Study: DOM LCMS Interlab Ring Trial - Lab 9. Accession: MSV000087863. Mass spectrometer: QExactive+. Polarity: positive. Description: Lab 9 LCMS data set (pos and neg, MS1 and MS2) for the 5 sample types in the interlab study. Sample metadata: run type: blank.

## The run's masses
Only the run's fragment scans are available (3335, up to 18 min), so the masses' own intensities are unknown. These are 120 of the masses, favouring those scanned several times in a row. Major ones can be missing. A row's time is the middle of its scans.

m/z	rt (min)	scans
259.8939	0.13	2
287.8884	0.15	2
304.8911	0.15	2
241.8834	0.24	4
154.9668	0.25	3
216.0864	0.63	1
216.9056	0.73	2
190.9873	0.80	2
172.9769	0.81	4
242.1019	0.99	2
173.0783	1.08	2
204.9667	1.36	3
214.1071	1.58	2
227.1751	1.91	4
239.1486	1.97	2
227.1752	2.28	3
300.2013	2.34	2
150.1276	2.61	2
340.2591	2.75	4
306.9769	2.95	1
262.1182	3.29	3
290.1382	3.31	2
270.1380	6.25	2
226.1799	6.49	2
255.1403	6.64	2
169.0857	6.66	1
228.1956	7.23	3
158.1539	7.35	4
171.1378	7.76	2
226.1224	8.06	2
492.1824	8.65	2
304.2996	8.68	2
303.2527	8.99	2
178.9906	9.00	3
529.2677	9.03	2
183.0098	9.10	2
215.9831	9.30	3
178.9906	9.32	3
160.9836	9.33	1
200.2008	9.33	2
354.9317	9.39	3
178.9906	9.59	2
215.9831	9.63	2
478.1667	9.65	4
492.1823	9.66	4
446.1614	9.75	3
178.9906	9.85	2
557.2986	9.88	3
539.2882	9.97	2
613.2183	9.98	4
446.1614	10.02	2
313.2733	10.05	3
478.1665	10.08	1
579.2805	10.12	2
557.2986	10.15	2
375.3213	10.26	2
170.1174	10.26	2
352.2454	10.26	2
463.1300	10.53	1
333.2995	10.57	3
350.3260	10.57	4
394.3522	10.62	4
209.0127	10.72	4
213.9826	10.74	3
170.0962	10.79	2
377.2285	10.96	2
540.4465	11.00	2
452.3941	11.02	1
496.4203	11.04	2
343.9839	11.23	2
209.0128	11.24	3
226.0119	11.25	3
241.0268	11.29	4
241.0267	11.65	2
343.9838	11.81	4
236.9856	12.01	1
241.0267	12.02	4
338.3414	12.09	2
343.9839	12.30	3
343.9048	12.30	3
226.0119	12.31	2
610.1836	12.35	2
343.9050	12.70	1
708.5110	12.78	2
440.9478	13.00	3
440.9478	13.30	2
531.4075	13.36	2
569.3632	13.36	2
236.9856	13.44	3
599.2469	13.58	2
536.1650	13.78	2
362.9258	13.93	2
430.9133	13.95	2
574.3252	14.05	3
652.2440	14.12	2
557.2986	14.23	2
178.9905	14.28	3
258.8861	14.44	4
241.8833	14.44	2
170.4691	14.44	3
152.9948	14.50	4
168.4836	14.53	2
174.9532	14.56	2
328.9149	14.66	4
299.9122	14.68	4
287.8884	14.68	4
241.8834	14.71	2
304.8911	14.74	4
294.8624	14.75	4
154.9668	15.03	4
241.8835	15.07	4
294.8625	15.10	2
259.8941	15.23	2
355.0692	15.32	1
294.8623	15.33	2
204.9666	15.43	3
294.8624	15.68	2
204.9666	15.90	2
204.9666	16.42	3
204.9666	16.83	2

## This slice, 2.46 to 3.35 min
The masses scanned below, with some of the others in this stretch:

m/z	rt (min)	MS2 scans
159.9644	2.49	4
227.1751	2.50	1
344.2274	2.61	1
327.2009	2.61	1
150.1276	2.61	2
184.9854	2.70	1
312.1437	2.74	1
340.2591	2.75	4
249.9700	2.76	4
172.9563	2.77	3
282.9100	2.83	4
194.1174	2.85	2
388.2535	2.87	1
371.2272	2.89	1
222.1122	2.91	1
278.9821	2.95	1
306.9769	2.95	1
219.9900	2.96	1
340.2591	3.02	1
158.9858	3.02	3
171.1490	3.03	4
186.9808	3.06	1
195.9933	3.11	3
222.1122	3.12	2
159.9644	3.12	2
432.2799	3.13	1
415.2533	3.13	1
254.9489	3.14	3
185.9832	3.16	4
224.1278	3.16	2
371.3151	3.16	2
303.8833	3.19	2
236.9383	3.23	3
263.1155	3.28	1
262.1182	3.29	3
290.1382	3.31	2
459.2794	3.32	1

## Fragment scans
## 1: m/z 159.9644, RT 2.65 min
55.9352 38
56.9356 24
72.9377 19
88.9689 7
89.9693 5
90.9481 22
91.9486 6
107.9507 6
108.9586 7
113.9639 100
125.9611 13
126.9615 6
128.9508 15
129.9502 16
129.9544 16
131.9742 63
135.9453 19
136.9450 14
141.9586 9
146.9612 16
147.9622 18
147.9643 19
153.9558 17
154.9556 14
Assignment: Likely inorganic or metal-containing ion. (p = 0.80)

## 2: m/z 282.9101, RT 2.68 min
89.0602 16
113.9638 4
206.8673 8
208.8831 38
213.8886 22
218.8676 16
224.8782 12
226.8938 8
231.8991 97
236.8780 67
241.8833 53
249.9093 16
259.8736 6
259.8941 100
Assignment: Likely inorganic or metal-containing ion. (p = 0.80)

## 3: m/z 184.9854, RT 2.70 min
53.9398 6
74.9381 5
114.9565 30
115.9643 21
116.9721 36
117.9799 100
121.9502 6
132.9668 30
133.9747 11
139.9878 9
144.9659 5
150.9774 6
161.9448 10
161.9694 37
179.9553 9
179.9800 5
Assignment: Likely inorganic or metal-containing ion. (p = 0.80)

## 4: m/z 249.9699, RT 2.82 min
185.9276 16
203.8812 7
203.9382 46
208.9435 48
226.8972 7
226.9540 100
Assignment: Likely inorganic or metal-containing ion. (p = 0.80)

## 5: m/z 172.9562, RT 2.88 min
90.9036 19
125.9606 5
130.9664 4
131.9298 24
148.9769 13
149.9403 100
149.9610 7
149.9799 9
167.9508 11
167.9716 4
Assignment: Likely inorganic or metal-containing ion. (p = 0.80)

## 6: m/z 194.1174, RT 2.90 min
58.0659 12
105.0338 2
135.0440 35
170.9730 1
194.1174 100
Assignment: Tentatively (4-carboxyphenyl)methyl-trimethylazanium, C[N+](C)(C)Cc1ccc(C(=O)O)cc1 or a related isomer (C11H16NO2, [M]+). (p = 0.52).
Assigned peaks:
- 58.0659: C3H8N+ loss of C8H8O2
- 105.0338: C7H5O+ loss of C4H11NO
- 135.0440: C8H7O2+ loss of C3H9N
- 194.1174: C11H16NO2+ (precursor)
Possible structures for C11H16NO2 [M]+ (probability):
- (4-carboxyphenyl)methyl-trimethylazanium, C[N+](C)(C)Cc1ccc(C(=O)O)cc1 (34%)
- (3-carboxyphenyl)methyl-trimethylazanium, C[N+](C)(C)Cc1cccc(C(=O)O)c1 (6%)
- other (60%)

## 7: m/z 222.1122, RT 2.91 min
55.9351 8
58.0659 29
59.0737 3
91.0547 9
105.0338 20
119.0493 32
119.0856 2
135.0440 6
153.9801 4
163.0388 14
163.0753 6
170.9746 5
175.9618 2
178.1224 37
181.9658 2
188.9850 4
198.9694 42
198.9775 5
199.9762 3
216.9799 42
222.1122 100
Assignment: The ion is C12H16NO3+. (p = 0.97).
Assigned peaks:
- 58.0659: C3H8N+ loss of C9H8O3
- 91.0547: C7H7+ loss of C5H9NO3
- 105.0338: C7H5O+ loss of C5H11NO2
- 119.0493: C8H7O+ loss of C4H9NO2
- 119.0856: C9H11+ loss of C3H5NO3
- 135.0440: C8H7O2+ loss of C4H9NO
- 163.0388: C9H7O3+ loss of C3H9N
- 163.0753: C10H11O2+ loss of C2H5NO
- 178.1224: C11H16NO+ loss of CO2
- 222.1122: C12H16NO3+ (precursor)

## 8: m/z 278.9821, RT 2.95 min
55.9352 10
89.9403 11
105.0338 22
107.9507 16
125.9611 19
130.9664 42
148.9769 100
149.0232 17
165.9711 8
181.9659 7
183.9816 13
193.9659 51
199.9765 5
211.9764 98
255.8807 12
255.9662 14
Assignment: Likely inorganic or metal-containing ion. (p = 0.80)

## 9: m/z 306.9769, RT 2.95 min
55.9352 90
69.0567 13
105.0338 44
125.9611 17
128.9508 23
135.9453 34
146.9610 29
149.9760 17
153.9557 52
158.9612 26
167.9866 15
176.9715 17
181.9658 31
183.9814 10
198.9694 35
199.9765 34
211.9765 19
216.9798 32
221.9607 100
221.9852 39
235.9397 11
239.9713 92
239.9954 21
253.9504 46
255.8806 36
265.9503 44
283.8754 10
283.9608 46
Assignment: Likely inorganic or metal-containing ion. (p = 0.65)

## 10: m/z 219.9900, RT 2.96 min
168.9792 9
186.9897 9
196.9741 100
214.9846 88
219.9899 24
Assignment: Likely inorganic or metal-containing ion. (p = 0.80)

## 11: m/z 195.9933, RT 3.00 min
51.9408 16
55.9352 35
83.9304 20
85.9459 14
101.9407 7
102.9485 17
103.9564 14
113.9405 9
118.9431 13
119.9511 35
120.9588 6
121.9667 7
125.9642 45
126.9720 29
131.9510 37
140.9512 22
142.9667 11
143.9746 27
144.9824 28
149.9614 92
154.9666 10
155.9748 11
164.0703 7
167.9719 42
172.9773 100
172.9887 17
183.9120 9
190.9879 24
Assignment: Likely inorganic or metal-containing ion. (p = 0.80)

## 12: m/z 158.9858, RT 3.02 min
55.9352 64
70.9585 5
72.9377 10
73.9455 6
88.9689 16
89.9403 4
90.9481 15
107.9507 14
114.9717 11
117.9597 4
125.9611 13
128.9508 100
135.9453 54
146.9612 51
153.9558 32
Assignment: Likely inorganic or metal-containing ion. (p = 0.80)

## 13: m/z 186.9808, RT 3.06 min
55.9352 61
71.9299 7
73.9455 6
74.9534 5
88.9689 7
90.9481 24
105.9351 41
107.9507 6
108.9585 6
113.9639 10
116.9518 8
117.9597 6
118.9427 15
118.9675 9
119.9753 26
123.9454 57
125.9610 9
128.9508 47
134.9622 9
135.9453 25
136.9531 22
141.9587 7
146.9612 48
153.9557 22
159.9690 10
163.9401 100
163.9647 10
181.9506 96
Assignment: Likely inorganic or metal-containing ion. (p = 0.80)

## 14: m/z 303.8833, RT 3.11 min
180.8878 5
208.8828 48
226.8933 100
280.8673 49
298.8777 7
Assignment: Likely inorganic or metal-containing ion. (p = 0.80)

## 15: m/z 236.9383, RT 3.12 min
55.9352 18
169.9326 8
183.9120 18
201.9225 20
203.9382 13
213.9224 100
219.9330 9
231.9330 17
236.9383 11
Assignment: Likely inorganic or metal-containing ion. (p = 0.80)

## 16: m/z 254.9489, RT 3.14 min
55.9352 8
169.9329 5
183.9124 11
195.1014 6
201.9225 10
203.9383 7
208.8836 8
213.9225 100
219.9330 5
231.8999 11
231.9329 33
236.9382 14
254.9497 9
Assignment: Likely inorganic or metal-containing ion. (p = 0.80)

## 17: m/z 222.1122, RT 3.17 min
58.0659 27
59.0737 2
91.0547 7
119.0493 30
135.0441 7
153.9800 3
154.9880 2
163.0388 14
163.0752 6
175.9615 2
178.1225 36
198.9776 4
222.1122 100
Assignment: The ion is C12H16NO3+. (p = 1.00).
Assigned peaks:
- 58.0659: C3H8N+ loss of C9H8O3
- 91.0547: C7H7+ loss of C5H9NO3
- 119.0493: C8H7O+ loss of C4H9NO2
- 135.0441: C8H7O2+ loss of C4H9NO
- 163.0388: C9H7O3+ loss of C3H9N
- 163.0752: C10H11O2+ loss of C2H5NO
- 178.1225: C11H16NO+ loss of CO2
- 222.1122: C12H16NO3+ (precursor)
Possible structures for C12H16NO3 [M]+ (probability):
- C[N+](C)(C)CC(=O)c1ccc(C(=O)O)cc1 (in silico) (9%)
- C[N+](C)(C)C(C(=O)O)C(=O)c1ccccc1 (in silico) (7%)
- other (84%)

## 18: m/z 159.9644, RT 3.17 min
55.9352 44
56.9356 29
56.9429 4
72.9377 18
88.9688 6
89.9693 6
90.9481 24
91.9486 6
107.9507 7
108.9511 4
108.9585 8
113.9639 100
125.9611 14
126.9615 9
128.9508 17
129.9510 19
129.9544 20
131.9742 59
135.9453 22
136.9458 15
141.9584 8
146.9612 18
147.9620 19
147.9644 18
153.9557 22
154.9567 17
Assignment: Likely inorganic or metal-containing ion. (p = 0.80)

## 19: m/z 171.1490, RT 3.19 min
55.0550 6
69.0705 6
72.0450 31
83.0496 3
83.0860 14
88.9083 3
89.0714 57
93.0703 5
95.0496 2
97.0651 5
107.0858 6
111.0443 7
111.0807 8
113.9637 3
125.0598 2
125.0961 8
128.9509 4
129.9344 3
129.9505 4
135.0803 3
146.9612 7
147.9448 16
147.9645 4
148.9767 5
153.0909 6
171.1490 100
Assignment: C9H19N2O+; most likely C9H18N2O as [M+H]+. No structure assigned. (p = 0.96).
Assigned peaks:
- 55.0550: C4H7+ loss of C5H12N2O
- 69.0705: C5H9+ loss of C4H10N2O
- 72.0450: C3H6NO+ loss of C6H13N
- 83.0496: C5H7O+ loss of C4H12N2
- 83.0860: C6H11+ loss of C3H8N2O
- 89.0714: C3H9N2O+ loss of C6H10
- 93.0703: C7H9+
- 97.0651: C6H9O+ loss of C3H10N2
- 107.0858: C8H11+
- 111.0807: C7H11O+ loss of C2H8N2
- 125.0961: C8H13O+ loss of CH6N2
- 171.1490: C9H19N2O+ (precursor)

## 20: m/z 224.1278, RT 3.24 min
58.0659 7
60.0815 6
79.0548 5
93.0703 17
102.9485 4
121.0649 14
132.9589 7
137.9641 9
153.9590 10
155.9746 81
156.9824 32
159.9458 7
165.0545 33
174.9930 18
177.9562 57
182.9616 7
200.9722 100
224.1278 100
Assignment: Ion formula probably C12H18NO3+. Much of the strong signal is not assigned to this ion.

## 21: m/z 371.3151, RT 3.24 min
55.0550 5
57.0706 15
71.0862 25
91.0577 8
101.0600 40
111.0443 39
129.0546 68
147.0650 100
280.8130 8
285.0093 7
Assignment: Likely Di(2-ethylhexyl) adipate, CCCCC(CC)COC(=O)CCCCC(=O)OCC(CC)CCCC or a close isomer (C22H42O4, [M+H]+). (p = 0.89). Likely class: Fatty Acyls.
Assigned peaks:
- 55.0550: C4H7+
- 57.0706: C4H9+
- 71.0862: C5H11+
- 101.0600: C5H9O2+
- 111.0443: C6H7O2+
- 129.0546: C6H9O3+
- 147.0650: C6H11O4+
Possible structures for C22H42O4 [M+H]+ (probability):
- Di(2-ethylhexyl) adipate, CCCCC(CC)COC(=O)CCCCC(=O)OCC(CC)CCCC (44%)
- other (56%)

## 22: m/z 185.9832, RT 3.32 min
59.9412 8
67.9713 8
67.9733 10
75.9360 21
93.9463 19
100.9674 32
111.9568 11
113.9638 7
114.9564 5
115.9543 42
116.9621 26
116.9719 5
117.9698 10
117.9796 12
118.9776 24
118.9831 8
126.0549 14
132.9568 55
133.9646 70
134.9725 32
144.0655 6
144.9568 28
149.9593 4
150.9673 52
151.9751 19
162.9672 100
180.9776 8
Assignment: Likely inorganic or metal-containing ion. (p = 0.80)

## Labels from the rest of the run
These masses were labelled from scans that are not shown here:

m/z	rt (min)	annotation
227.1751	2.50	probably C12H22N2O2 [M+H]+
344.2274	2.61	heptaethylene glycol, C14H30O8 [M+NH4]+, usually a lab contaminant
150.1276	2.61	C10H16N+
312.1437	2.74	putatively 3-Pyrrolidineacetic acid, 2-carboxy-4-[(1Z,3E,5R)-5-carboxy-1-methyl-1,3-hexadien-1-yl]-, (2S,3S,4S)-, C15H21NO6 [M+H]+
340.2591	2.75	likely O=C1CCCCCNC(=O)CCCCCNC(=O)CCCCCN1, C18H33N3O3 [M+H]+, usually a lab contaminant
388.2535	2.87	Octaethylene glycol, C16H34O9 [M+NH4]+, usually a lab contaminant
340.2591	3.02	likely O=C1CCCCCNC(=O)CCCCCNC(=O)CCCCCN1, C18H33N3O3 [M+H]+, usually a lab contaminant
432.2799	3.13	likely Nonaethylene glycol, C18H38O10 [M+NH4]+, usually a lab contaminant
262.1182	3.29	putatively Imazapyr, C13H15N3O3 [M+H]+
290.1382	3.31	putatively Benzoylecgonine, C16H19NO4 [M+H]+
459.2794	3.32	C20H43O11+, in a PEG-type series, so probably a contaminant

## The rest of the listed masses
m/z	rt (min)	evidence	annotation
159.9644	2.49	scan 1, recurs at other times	probably an inorganic or metal-containing ion (perhaps background, or a peak's tail)
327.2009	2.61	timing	probably [M+H]+ of the molecule that gives 344.2274 (heptaethylene glycol), usually a lab contaminant
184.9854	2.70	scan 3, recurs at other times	probably an inorganic or metal-containing ion (perhaps background, or a peak's tail)
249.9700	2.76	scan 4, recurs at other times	probably an inorganic or metal-containing ion (perhaps background, or a peak's tail)
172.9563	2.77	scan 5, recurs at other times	probably an inorganic or metal-containing ion (perhaps background, or a peak's tail)
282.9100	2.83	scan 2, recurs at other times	probably an inorganic or metal-containing ion (perhaps background, or a peak's tail)
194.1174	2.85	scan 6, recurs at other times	tentatively (4-carboxyphenyl)methyl-trimethylazanium or an isomer, C11H16NO2 [M]+, usually a lab contaminant (perhaps background, or a peak's tail)
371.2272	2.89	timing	probably [M+H]+ of the molecule that gives 388.2535 (Octaethylene glycol), usually a lab contaminant
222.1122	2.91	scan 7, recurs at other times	C12H16NO3+ (perhaps background, or a peak's tail)
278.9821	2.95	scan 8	probably an inorganic or metal-containing ion
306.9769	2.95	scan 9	probably an inorganic or metal-containing ion
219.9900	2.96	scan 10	probably an inorganic or metal-containing ion
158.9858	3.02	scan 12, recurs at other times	probably an inorganic or metal-containing ion (perhaps background, or a peak's tail)
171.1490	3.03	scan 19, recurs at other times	probably C9H18N2O [M+H]+ (perhaps background, or a peak's tail)
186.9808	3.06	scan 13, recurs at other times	probably an inorganic or metal-containing ion (perhaps background, or a peak's tail)
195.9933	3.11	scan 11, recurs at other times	probably an inorganic or metal-containing ion (perhaps background, or a peak's tail)
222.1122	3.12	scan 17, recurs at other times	C12H16NO3+ (perhaps background, or a peak's tail)
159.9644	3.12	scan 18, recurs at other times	probably an inorganic or metal-containing ion (perhaps background, or a peak's tail)
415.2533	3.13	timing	probably [M+H]+ of the molecule that gives 432.2799 (likely Nonaethylene glycol), usually a lab contaminant
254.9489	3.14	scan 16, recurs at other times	probably an inorganic or metal-containing ion (perhaps background, or a peak's tail)
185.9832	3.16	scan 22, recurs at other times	probably an inorganic or metal-containing ion (perhaps background, or a peak's tail)
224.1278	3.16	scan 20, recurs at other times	tentatively C12H18NO3+ (the spectrum may be mixed) (perhaps background, or a peak's tail)
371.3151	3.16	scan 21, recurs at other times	likely Di(2-ethylhexyl) adipate or an isomer, C22H42O4 [M+H]+, usually a lab contaminant (perhaps background, or a peak's tail)
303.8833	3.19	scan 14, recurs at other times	probably an inorganic or metal-containing ion (perhaps background, or a peak's tail)
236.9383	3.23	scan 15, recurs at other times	probably an inorganic or metal-containing ion (perhaps background, or a peak's tail)
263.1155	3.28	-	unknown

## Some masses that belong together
- At 2.61 min, 2 masses probably come from one molecule, heptaethylene glycol (C14H30O8), usually a lab contaminant: 344.2274 [M+NH4]+ and 327.2009 [M+H]+.
- At 2.87 min, 2 masses probably come from one molecule, Octaethylene glycol (C16H34O9), usually a lab contaminant: 388.2535 [M+NH4]+ and 371.2272 [M+H]+.
- At 3.13 min, 2 masses probably come from one molecule, likely Nonaethylene glycol (C18H38O10), usually a lab contaminant: 432.2799 [M+NH4]+ and 415.2533 [M+H]+.